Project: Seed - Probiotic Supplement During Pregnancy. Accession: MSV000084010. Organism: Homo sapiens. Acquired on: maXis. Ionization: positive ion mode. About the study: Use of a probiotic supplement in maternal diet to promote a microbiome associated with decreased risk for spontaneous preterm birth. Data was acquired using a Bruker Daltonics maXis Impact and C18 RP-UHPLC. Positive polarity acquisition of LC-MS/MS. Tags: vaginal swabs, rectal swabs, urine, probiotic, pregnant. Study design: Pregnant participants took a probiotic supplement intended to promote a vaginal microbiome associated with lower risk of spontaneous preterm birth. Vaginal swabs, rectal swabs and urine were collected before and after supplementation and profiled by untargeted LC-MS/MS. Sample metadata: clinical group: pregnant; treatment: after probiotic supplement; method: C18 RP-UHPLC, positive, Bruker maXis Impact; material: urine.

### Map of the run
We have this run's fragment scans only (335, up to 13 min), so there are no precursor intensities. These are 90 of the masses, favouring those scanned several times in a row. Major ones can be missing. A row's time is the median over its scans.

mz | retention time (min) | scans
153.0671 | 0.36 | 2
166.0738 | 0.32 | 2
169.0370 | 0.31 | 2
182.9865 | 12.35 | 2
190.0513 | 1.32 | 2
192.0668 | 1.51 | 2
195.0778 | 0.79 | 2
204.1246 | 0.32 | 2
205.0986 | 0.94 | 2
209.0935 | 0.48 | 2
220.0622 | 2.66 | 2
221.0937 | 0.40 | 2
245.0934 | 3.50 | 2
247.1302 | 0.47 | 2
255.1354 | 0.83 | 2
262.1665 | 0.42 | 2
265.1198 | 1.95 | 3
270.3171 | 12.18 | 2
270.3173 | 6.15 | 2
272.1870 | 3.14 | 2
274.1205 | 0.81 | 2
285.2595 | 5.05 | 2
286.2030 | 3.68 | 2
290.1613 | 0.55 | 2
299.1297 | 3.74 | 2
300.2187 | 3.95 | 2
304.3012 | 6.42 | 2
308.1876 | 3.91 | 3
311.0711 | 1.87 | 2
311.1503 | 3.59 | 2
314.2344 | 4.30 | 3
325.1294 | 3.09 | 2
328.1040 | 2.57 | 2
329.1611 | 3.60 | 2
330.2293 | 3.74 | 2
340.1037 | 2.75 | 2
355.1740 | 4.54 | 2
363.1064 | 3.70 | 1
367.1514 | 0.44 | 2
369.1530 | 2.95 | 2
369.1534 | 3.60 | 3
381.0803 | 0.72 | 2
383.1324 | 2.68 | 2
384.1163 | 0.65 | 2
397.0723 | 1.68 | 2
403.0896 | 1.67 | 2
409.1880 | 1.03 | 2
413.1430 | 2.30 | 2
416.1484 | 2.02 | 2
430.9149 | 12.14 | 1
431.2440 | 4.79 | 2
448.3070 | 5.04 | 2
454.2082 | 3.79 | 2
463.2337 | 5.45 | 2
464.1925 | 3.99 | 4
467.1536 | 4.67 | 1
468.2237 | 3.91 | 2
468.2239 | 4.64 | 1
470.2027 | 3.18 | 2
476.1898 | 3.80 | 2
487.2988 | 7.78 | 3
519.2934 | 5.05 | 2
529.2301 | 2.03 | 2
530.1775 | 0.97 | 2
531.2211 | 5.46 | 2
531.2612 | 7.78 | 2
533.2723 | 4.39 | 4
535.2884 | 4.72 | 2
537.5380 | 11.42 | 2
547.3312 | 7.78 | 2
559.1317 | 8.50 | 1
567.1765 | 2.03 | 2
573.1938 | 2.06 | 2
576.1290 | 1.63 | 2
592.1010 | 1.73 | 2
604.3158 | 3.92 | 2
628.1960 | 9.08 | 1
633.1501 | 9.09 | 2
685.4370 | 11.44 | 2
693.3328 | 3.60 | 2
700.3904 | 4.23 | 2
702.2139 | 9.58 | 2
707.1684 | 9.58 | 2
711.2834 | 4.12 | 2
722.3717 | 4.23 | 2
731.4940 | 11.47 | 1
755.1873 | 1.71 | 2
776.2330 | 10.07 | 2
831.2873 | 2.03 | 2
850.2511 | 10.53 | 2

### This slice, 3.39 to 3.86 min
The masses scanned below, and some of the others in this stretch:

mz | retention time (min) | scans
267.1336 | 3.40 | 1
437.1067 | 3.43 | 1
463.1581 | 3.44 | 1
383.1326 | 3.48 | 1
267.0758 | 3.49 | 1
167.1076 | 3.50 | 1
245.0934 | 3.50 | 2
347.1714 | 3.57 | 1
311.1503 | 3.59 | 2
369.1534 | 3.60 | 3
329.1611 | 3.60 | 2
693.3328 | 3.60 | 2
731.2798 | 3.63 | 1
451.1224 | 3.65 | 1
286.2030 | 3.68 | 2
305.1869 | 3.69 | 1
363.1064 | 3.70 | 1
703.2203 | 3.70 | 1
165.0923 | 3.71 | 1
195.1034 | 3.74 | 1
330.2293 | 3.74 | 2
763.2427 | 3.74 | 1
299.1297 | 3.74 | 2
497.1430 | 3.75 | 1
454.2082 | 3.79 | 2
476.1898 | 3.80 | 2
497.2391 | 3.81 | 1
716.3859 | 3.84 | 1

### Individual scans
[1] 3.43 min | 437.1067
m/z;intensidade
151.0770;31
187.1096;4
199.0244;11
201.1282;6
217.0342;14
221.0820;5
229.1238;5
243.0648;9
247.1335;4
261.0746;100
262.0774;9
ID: Likely formula C18H22O11 ([M+Na]+, ion C18H22NaO11+). (p = 0.92).
Annotated peaks: 151.0770: C9H11O2+; 187.1096: C11H16NaO+; 199.0244: C8H7O6+; 201.1282: C14H17O+; 217.0342: C6H10NaO7+; 221.0820: C12H13O4+; 229.1238: C15H17O2+; 243.0648: C12H12NaO4+; 247.1335: C15H19O3+; 261.0746: C12H14NaO5+

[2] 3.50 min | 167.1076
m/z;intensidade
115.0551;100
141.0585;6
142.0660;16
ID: Composition C10H15O2+; not identified further. (p = 0.95).
Annotated peaks: 115.0551: C9H7+

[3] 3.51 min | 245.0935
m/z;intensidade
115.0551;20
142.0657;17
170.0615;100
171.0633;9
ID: Likely formula C13H12N2O3 ([M+H]+, ion C13H13N2O3+). (p = 1.00). Class: Carboxylic acids and derivatives.
Annotated peaks: 115.0551: C9H7+; 142.0657: C10H8N+; 170.0615: C11H8NO+ (C2H5NO2 lost)

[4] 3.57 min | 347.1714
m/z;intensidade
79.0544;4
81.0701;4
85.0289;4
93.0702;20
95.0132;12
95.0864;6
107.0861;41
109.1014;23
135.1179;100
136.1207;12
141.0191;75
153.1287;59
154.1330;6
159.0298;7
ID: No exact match. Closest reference: 2-(hydroxymethyl)-6-[4-(hydroxymethyl)-1-propan-2-ylcyclohex-3-en-1-yl]oxyoxane-3,4,5-triol, CC(C)C1(OC2OC(CO)C(O)C(O)C2O)CC=C(CO)CC1 ([M+H]+ 333.1908), shifted by +13.9793 (+O -H2). That gives C16H26O8 ([M+H]+). The scaffold is a hypothesis.
Annotated peaks: 79.0544: C6H7+; 81.0701: C6H9+; 85.0289: C4H5O2+; 93.0702: C7H9+; 95.0132: C5H3O2+; 95.0864: C7H11+; 107.0861: C8H11+; 109.1014: C8H13+; 135.1179: C10H15+; 141.0191: C6H5O4+; 153.1287: C10H17O+; 159.0298: C6H7O5+

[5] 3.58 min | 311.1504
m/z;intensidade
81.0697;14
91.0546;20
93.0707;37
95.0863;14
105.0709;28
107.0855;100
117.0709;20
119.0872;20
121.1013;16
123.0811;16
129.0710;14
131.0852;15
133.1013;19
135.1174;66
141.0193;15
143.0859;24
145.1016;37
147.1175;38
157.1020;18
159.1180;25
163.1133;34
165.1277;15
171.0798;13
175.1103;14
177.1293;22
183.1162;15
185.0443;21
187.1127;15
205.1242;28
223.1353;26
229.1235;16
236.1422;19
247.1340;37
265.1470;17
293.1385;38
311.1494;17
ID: Composition C16H23O6+; not identified further. (p = 1.00).
Annotated peaks: 81.0697: C6H9+; 91.0546: C7H7+; 93.0707: C7H9+; 95.0863: C7H11+; 105.0709: C8H9+; 107.0855: C8H11+; 117.0709: C9H9+; 121.1013: C9H13+; 123.0811: C8H11O+; 129.0710: C10H9+; 133.1013: C10H13+; 135.1174: C10H15+; 141.0193: C6H5O4+; 143.0859: C11H11+; 145.1016: C11H13+; 147.1175: C11H15+; 157.1020: C12H13+; 159.1180: C12H15+; 163.1133: C11H15O+; 165.1277: C11H17O+; 177.1293: C12H17O+; 187.1127: C13H15O+; 205.1242: C13H17O2+; 223.1353: C13H19O3+ (C3H4O3 lost); 229.1235: C15H17O2+; 236.1422: C14H20O3+•; 247.1340: C15H19O3+ (CH2O2 + H2O lost); 293.1385: C16H21O5+ (H2O lost); 311.1494: C16H23O6+ (precursor)

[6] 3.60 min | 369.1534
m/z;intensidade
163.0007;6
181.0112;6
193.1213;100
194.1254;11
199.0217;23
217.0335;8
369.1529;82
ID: Appears at about the same time as scan 4, and the two masses fit one molecule, C16H26O8, as [M+H]+ there and [M+Na]+ here. The ion is then C16H26NaO8+.
Annotated peaks: 163.0007: C6H4NaO4+; 181.0112: C6H6NaO5+; 193.1213: C10H18NaO2+; 199.0217: C6H8NaO6+; 217.0335: C6H10NaO7+; 369.1529: C16H26NaO8+ (precursor)

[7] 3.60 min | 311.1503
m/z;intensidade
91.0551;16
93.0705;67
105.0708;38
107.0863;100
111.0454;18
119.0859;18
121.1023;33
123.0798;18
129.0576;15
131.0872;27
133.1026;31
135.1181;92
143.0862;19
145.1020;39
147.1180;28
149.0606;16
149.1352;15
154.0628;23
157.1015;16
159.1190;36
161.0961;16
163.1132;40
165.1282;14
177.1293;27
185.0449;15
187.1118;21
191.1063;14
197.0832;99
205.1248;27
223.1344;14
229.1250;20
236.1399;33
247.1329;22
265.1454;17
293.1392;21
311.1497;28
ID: Composition C16H23O6+; not identified further. (p = 1.00).
Structure candidates for C16H22O6 [M+H]+, most likely first: CC1=C(C(=O)O)OC2OC3(C)CCC4C(C)CCC1C24OO3 (17%); CC1CCC2C(C3CO3)C(=O)OC3OC4(C)CCC1C32OO4 (9%); none of these (74%)
Annotated peaks: 91.0551: C7H7+; 93.0705: C7H9+; 105.0708: C8H9+; 107.0863: C8H11+; 111.0454: C6H7O2+; 119.0859: C9H11+; 121.1023: C9H13+; 131.0872: C10H11+; 133.1026: C10H13+; 135.1181: C10H15+; 143.0862: C11H11+; 145.1020: C11H13+; 147.1180: C11H15+; 149.0606: C9H9O2+; 154.0628: C8H10O3+•; 157.1015: C12H13+; 161.0961: C11H13O+; 163.1132: C11H15O+; 165.1282: C11H17O+; 177.1293: C12H17O+; 185.0449: C8H9O5+; 187.1118: C13H15O+; 223.1344: C13H19O3+ (C3H4O3 lost); 229.1250: C15H17O2+; 247.1329: C15H19O3+ (CH2O2 + H2O lost); 265.1454: C15H21O4+ (CH2O2 lost); 293.1392: C16H21O5+ (H2O lost); 311.1497: C16H23O6+ (precursor)

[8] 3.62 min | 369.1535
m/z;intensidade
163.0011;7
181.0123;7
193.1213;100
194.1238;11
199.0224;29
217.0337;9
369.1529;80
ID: Appears at about the same time as scan 4, and together they fit one molecule, C16H26O8, as [M+H]+ there and [M+Na]+ here. That would make the ion C16H26NaO8+.
Annotated peaks: 163.0011: C6H4NaO4+; 181.0123: C6H6NaO5+; 193.1213: C10H18NaO2+; 199.0224: C6H8NaO6+; 217.0337: C6H10NaO7+; 369.1529: C16H26NaO8+ (precursor)

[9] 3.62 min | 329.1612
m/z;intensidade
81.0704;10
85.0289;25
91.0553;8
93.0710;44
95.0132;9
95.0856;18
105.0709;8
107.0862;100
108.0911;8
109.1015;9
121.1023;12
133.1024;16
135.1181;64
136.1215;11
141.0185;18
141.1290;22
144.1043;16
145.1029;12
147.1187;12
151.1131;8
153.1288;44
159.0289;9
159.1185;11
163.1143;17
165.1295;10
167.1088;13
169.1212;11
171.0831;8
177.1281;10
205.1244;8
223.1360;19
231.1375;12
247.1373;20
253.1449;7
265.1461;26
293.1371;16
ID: Composition C16H25O7+; not identified further. (p = 0.98).
Annotated peaks: 81.0704: C6H9+; 85.0289: C4H5O2+; 91.0553: C7H7+; 93.0710: C7H9+; 95.0132: C5H3O2+; 95.0856: C7H11+; 105.0709: C8H9+; 107.0862: C8H11+; 109.1015: C8H13+; 121.1023: C9H13+; 133.1024: C10H13+; 135.1181: C10H15+; 141.0185: C6H5O4+; 141.1290: C9H17O+; 145.1029: C11H13+; 151.1131: C10H15O+; 153.1288: C10H17O+; 159.0289: C6H7O5+; 159.1185: C12H15+; 177.1281: C12H17O+; 205.1244: C13H17O2+; 253.1449: C14H21O4+ (C2H4O3 lost); 265.1461: C15H21O4+ (CH2O2 + H2O lost)

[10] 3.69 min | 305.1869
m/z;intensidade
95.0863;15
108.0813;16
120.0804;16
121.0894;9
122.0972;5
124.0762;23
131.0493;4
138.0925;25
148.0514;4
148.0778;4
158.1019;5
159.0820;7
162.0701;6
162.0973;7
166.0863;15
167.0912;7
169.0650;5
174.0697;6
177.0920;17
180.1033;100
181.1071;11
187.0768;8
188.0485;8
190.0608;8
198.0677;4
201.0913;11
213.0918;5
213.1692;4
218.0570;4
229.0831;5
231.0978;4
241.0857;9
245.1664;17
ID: Composition C17H25N2O3+; not identified further. (p = 0.98).
Annotated peaks: 95.0863: C7H11+; 108.0813: C7H10N+; 122.0972: C8H12N+; 124.0762: C7H10NO+; 131.0493: C9H7O+; 138.0925: C8H12NO+; 159.0820: C11H11O+; 166.0863: C9H12NO2+; 177.0920: C11H13O2+; 180.1033: C10H14NO2+; 187.0768: C12H11O2+; 201.0913: C13H13O2+; 213.0918: C14H13O2+; 245.1664: C15H21N2O+ (C2H4O2 lost)

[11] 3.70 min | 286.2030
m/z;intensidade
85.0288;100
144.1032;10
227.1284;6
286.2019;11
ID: Level 3: CAR 8:1 | C15H27NO4 | [M+H]+.
Annotated peaks: 85.0288: C4H5O2+; 144.1032: C7H14NO2+; 227.1284: C12H19O4+ (C3H9N lost); 286.2019: C15H28NO4+ (precursor)

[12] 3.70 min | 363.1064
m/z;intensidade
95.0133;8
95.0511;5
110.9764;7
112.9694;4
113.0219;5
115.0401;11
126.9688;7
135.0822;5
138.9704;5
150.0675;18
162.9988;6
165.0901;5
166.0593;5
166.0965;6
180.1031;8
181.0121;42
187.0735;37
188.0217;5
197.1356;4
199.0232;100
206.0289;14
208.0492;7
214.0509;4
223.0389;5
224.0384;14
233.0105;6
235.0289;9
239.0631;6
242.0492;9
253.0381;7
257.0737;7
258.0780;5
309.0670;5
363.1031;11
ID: Composition C16H20NaO8+; not identified further. (p = 0.93).
Annotated peaks: 95.0133: C5H3O2+; 113.0219: C3H6NaO3+; 115.0401: C5H7O3+; 135.0822: C9H11O+; 150.0675: C9H10O2+•; 165.0901: C8H14NaO2+; 181.0121: C6H6NaO5+; 187.0735: C10H12NaO2+; 199.0232: C6H8NaO6+; 363.1031: C16H20NaO8+ (precursor)

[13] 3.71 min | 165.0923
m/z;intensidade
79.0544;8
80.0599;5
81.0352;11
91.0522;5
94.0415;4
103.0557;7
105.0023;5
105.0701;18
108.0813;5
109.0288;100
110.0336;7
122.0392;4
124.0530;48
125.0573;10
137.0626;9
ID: Composition C10H13O2+; not identified further. (p = 1.00). Class: Phenols.
Annotated peaks: 79.0544: C6H7+ (C4H6O2 lost); 103.0557: C8H7+ (C2H6O2 lost); 105.0701: C8H9+ (C2H4O2 lost); 109.0288: C6H5O2+ (C4H8 lost); 124.0530: C7H8O2+•

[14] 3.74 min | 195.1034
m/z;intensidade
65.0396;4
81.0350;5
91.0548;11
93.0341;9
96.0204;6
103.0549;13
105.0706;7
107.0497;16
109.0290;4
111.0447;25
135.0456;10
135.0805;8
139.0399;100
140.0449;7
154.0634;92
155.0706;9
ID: Composition C11H15O3+; not identified further. (p = 1.00).
Annotated peaks: 65.0396: C5H5+; 91.0548: C7H7+; 93.0341: C6H5O+; 103.0549: C8H7+ (C3H8O3 lost); 105.0706: C8H9+ (C3H6O3 lost); 107.0497: C7H7O+ (C4H8O2 lost); 109.0290: C6H5O2+ (C5H10O lost); 111.0447: C6H7O2+ (C5H8O lost); 135.0456: C8H7O2+ (C3H8O lost); 135.0805: C9H11O+ (C2H4O2 lost); 139.0399: C7H7O3+ (C4H8 lost); 154.0634: C8H10O3+•; 155.0706: C8H11O3+ (C3H4 lost)

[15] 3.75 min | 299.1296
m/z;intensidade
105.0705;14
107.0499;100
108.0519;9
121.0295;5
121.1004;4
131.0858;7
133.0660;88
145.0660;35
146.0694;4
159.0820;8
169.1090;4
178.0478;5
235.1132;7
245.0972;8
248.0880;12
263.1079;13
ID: Tentative: Enterolactone (C18H18O4, [M+H]+), O=C1OCC(Cc2cccc(O)c2)C1Cc1cccc(O)c1, or a close isomer.
Annotated peaks: 105.0705: C8H9+; 107.0499: C7H7O+; 133.0660: C9H9O+; 145.0660: C10H9O+; 159.0820: C11H11O+; 235.1132: C17H15O+ (CH2O2 + H2O lost); 245.0972: C18H13O+ (3 H2O lost); 263.1079: C18H15O2+ (2 H2O lost)

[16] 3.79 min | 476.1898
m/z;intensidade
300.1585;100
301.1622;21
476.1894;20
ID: Candidate ion formulas, none certain: C26H31NNaO4S+ 0.12. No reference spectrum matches.

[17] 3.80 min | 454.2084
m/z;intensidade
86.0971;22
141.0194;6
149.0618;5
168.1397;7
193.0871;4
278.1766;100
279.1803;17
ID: Likely formula C22H31NO9 ([M+H]+, ion C22H32NO9+). (p = 0.99). Class: Organooxygen compounds.
Structure candidates for C22H31NO9 [M+H]+, most likely first: O=C(O)C1OC(Oc2cc(CCCCC(=O)N3CCCCC3)ccc2O)C(O)C(O)C1O (in silico) (12%); O=C(O)C1OC(Oc2ccc(CCCCC(=O)N3CCCCC3)cc2O)C(O)C(O)C1O (in silico) (10%); none of these (78%)
Annotated peaks: 86.0971: C5H12N+; 141.0194: C6H5O4+; 168.1397: C10H18NO+; 193.0871: C11H13O3+; 278.1766: C16H24NO3+

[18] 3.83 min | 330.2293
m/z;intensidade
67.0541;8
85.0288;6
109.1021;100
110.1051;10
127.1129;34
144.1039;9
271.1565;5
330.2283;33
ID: Composition C17H32NO5+; not identified further. (p = 1.00).
Annotated peaks: 67.0541: C5H7+; 85.0288: C4H5O2+; 109.1021: C8H13+; 127.1129: C8H15O+; 271.1565: C14H23O5+ (C3H9N lost); 330.2283: C17H32NO5+ (precursor)

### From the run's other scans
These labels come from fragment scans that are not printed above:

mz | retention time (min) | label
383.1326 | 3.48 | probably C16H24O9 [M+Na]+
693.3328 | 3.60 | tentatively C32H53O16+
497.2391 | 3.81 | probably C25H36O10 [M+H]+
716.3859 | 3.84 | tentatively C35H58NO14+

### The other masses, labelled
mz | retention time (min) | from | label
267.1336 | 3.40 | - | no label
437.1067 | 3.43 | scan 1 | probably C18H22O11 [M+Na]+
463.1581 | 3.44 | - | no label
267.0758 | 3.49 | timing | probably [M+Na]+ of the molecule that gives 245.0934 (C13H12N2O3)
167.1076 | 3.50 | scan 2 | C10H15O2+
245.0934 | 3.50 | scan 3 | probably C13H12N2O3 [M+H]+
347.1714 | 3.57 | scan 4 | probably C16H26O8 [M+H]+
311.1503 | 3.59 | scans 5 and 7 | C16H23O6+
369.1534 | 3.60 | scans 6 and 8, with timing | probably [M+Na]+ of the molecule that gives 347.1714 (C16H26O8)
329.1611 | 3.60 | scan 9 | C16H25O7+
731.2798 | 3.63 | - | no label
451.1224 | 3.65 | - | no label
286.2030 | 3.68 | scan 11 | CAR 8:1, C15H27NO4 [M+H]+
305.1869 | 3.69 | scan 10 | C17H25N2O3+
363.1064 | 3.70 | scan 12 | C16H20NaO8+
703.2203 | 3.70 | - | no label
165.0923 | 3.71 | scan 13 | C10H13O2+
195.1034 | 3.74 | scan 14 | C11H15O3+
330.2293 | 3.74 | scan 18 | C17H32NO5+
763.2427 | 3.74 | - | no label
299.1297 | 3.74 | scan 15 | tentatively Enterolactone or an isomer, C18H18O4 [M+H]+
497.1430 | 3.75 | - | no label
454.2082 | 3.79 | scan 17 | probably C22H31NO9 [M+H]+
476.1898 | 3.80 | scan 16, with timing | probably [M+Na]+ of the molecule that gives 454.2082 (C22H31NO9)

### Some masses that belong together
- At 3.50 min, 2 masses probably come from one molecule, C13H12N2O3: 245.0934 [M+H]+ and 267.0758 [M+Na]+.
- At 3.57 min, 2 masses probably come from one molecule, C16H26O8: 347.1714 [M+H]+ and 369.1534 [M+Na]+.
- At 3.79 min, 2 masses probably come from one molecule, C22H31NO9: 454.2082 [M+H]+ and 476.1898 [M+Na]+.